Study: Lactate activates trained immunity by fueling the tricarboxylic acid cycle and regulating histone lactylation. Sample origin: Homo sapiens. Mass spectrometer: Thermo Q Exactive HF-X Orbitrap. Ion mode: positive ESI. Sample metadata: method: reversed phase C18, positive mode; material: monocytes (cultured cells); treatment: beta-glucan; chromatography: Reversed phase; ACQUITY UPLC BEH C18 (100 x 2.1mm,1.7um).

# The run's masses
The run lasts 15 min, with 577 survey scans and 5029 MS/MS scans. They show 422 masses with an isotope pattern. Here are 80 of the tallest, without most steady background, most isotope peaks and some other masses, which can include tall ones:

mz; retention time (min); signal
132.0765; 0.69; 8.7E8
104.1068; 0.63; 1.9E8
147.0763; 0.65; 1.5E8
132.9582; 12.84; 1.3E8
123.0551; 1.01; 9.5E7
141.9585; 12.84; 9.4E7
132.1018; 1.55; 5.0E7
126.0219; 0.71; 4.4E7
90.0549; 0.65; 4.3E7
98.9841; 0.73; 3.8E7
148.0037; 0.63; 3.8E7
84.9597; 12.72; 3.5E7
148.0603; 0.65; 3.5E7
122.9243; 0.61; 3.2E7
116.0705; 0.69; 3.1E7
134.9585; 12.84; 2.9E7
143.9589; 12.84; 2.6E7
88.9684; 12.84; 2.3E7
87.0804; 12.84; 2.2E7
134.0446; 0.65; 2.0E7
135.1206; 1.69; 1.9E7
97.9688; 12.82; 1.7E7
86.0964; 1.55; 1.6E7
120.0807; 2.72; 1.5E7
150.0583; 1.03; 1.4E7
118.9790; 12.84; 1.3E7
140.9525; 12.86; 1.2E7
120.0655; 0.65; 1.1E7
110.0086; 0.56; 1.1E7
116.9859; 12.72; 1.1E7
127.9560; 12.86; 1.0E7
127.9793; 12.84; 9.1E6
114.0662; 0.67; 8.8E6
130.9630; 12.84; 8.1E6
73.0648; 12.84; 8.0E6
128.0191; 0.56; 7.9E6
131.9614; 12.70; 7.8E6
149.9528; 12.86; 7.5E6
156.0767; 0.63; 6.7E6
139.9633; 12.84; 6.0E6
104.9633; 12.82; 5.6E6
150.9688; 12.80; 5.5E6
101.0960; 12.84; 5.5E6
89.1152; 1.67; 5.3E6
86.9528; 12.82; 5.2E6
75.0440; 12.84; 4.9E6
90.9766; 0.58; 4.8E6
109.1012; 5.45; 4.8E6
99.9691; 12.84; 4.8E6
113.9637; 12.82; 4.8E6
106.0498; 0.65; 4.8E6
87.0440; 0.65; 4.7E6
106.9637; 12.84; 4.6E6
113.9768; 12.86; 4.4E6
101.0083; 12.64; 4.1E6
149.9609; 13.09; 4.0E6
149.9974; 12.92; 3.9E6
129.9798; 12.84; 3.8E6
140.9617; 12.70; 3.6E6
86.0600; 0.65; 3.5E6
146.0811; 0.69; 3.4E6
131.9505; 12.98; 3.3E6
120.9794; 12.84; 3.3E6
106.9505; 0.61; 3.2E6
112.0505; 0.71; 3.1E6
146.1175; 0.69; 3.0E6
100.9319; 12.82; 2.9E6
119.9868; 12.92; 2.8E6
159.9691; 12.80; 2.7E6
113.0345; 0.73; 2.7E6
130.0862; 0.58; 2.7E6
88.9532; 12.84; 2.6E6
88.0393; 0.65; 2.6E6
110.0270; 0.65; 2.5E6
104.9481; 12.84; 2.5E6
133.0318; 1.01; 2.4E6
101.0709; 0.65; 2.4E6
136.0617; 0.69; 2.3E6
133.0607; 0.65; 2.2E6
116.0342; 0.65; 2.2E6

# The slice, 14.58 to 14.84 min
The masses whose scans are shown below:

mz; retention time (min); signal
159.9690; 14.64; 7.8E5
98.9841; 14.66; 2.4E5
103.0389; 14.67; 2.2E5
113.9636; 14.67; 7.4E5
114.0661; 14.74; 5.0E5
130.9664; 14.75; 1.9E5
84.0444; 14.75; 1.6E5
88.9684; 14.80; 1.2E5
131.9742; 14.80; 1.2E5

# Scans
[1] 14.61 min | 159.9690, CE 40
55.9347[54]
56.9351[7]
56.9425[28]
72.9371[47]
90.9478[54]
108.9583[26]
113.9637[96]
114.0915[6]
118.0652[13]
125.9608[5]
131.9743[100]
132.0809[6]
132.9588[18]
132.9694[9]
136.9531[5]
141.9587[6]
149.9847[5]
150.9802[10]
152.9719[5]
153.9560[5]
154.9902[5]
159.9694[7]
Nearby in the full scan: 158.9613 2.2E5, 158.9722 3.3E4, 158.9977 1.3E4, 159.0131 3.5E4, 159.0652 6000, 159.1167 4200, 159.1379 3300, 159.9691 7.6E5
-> Reads as inorganic or metal-containing ion. Estimated probability 0.80.

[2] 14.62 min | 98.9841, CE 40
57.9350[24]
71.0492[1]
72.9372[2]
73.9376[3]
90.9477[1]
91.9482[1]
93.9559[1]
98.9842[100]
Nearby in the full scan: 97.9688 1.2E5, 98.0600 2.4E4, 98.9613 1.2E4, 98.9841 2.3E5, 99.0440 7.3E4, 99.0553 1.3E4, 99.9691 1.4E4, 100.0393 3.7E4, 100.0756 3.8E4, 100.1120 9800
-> Reads as inorganic or metal-containing ion. Estimated probability 0.80.

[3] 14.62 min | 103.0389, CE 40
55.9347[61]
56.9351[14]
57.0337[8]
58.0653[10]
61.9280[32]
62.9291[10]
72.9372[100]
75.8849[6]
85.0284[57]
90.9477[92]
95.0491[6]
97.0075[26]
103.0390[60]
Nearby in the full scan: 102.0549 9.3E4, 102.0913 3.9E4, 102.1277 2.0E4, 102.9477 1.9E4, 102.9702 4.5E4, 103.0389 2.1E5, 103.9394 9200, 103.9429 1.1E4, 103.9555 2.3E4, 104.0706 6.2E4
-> C4H7O3+; most likely C4H6O3 as [M+H]+. No structure assigned. Some main peaks are unassigned, so the spectrum may be mixed.

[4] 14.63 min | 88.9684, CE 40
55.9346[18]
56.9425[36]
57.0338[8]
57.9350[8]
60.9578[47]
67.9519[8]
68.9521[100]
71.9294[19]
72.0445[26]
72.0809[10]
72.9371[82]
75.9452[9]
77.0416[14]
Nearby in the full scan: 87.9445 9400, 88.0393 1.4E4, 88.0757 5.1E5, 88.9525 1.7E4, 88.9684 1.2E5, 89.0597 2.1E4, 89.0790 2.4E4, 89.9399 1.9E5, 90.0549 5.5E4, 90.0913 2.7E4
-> Reads as inorganic or metal-containing ion. Estimated probability 0.80.

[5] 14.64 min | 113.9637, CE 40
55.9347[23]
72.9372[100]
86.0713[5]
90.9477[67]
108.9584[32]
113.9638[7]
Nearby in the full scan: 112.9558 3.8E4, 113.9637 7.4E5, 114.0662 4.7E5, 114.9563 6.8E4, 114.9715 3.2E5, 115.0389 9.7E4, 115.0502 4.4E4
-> Reads as inorganic or metal-containing ion. Estimated probability 0.80.

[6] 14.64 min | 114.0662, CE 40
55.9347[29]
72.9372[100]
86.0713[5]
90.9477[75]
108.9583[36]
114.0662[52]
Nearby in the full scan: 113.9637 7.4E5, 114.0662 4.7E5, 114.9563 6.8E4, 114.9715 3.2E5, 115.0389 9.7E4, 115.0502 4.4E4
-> Best ion formula, uncertain: C4H8N3O+. The call may need more than this one scan. Some main peaks are unassigned, so the spectrum may be mixed. The spectrum may be mixed.

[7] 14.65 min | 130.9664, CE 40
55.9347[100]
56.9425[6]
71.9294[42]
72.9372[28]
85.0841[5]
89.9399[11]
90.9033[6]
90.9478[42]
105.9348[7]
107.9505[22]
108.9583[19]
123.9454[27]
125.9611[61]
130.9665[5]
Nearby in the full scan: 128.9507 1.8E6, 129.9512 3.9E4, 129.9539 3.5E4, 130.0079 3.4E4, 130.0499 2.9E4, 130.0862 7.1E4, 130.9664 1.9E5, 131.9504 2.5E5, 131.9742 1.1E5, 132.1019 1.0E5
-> Reads as inorganic or metal-containing ion. Estimated probability 0.80.

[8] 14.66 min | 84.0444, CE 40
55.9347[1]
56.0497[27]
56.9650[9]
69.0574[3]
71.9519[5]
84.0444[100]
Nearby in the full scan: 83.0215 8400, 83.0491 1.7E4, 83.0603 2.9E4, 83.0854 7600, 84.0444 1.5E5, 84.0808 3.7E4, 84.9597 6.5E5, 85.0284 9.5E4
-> C4H6NO+; most likely C4H5NO as [M+H]+. No structure assigned. Estimated probability 0.86.
Peak formulas, by exact mass: 56.0497 C3H6N+; 84.0444 precursor

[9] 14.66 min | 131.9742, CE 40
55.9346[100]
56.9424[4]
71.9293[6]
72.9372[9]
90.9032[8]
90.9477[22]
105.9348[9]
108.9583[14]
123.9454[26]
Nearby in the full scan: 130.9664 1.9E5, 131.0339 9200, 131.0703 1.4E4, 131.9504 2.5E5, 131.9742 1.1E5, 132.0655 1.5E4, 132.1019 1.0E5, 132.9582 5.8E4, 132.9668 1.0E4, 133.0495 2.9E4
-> Reads as inorganic or metal-containing ion. Estimated probability 0.80. The spectrum may be mixed.

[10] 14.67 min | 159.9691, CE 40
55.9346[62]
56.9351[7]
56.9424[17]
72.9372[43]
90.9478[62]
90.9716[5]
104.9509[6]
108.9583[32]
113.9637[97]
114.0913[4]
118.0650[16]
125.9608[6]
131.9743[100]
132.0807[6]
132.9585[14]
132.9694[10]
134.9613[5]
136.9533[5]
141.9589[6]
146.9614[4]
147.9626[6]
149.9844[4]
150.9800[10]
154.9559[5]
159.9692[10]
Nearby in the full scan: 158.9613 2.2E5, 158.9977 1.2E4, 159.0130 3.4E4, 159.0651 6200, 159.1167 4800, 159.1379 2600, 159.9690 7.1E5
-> Reads as inorganic or metal-containing ion. Estimated probability 0.80.

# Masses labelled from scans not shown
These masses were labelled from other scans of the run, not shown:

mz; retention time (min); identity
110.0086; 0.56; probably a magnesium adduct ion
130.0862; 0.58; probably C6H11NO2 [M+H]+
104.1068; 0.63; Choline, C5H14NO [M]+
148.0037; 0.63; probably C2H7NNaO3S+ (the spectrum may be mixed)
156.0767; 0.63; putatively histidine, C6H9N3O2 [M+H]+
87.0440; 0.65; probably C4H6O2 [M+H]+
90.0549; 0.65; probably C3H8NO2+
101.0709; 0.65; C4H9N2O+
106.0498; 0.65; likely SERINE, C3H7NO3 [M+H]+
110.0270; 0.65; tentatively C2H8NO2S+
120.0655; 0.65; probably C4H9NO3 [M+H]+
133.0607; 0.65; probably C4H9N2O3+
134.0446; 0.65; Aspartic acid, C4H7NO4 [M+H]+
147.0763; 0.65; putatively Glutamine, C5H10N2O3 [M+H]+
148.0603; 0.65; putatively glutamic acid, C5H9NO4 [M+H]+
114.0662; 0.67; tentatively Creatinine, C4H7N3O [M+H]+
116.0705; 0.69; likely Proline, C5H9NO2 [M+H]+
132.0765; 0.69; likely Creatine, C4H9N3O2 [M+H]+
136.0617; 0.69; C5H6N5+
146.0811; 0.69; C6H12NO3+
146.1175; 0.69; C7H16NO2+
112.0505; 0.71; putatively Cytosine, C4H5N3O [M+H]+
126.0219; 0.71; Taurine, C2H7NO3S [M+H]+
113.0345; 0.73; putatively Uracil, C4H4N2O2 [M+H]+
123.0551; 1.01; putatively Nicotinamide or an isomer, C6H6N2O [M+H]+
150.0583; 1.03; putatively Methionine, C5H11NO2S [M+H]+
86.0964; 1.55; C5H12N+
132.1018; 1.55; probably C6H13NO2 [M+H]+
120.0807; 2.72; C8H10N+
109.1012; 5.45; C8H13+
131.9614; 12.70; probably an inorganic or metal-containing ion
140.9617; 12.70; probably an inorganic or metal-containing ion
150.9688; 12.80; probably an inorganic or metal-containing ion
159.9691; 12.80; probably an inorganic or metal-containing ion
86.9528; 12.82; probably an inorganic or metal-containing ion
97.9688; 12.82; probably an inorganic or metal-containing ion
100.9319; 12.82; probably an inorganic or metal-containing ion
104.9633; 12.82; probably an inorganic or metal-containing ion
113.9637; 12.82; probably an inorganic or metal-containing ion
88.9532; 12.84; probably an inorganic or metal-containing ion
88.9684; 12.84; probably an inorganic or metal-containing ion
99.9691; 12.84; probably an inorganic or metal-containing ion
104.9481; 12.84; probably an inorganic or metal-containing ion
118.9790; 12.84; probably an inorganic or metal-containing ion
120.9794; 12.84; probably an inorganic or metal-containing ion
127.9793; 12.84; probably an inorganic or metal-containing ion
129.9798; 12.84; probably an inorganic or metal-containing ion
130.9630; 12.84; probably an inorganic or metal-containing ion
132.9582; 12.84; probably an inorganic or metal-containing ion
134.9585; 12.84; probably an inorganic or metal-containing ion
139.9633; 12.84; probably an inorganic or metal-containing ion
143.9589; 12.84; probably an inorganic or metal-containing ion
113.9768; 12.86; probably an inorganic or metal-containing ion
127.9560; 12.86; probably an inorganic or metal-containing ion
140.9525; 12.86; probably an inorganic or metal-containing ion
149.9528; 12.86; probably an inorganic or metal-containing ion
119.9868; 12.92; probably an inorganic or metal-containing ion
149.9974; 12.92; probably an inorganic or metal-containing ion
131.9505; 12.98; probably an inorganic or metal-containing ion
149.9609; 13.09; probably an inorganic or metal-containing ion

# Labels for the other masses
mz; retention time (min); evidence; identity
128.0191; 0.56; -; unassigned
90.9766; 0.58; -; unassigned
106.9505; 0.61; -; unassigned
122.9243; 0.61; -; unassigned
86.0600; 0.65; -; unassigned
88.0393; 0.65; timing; probably [M+H-H2O]+ of the molecule that gives 106.0498 (likely SERINE)
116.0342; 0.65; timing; probably [M+H-H2O]+ of the molecule that gives 134.0446 (Aspartic acid)
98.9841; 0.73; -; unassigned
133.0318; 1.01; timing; probably [M+H-NH3]+ of the molecule that gives 150.0583 (putatively Methionine)
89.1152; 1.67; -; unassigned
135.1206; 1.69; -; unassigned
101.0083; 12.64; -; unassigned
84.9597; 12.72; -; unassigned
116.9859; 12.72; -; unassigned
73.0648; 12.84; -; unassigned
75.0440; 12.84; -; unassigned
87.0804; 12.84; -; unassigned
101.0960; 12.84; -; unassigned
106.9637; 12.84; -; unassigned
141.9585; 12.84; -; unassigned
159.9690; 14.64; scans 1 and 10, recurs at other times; probably an inorganic or metal-containing ion (perhaps background, or a peak's tail)
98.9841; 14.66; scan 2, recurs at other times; probably an inorganic or metal-containing ion (perhaps background, or a peak's tail)
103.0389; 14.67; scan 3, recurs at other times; probably C4H6O3 [M+H]+ (the spectrum may be mixed) (perhaps background, or a peak's tail)
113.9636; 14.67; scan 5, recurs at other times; probably an inorganic or metal-containing ion (perhaps background, or a peak's tail)
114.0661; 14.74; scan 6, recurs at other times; tentatively C4H8N3O+ (the spectrum may be mixed) (perhaps background, or a peak's tail)
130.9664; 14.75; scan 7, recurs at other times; probably an inorganic or metal-containing ion (perhaps background, or a peak's tail)
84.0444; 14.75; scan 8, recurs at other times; probably C4H5NO [M+H]+ (perhaps background, or a peak's tail)
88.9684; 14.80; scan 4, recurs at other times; probably an inorganic or metal-containing ion (perhaps background, or a peak's tail)
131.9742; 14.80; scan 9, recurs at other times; probably an inorganic or metal-containing ion (perhaps background, or a peak's tail)

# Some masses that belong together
- At 0.65 min, 2 masses probably come from one molecule, Aspartic acid (C4H7NO4): 134.0446 [M+H]+ and 116.0342 [M+H-H2O]+.
- At 0.65 min, 2 masses probably come from one molecule, likely SERINE (C3H7NO3): 106.0498 [M+H]+ and 88.0393 [M+H-H2O]+.
- At 1.03 min, 2 masses probably come from one molecule, putatively Methionine (C5H11NO2S): 150.0583 [M+H]+ and 133.0318 [M+H-NH3]+.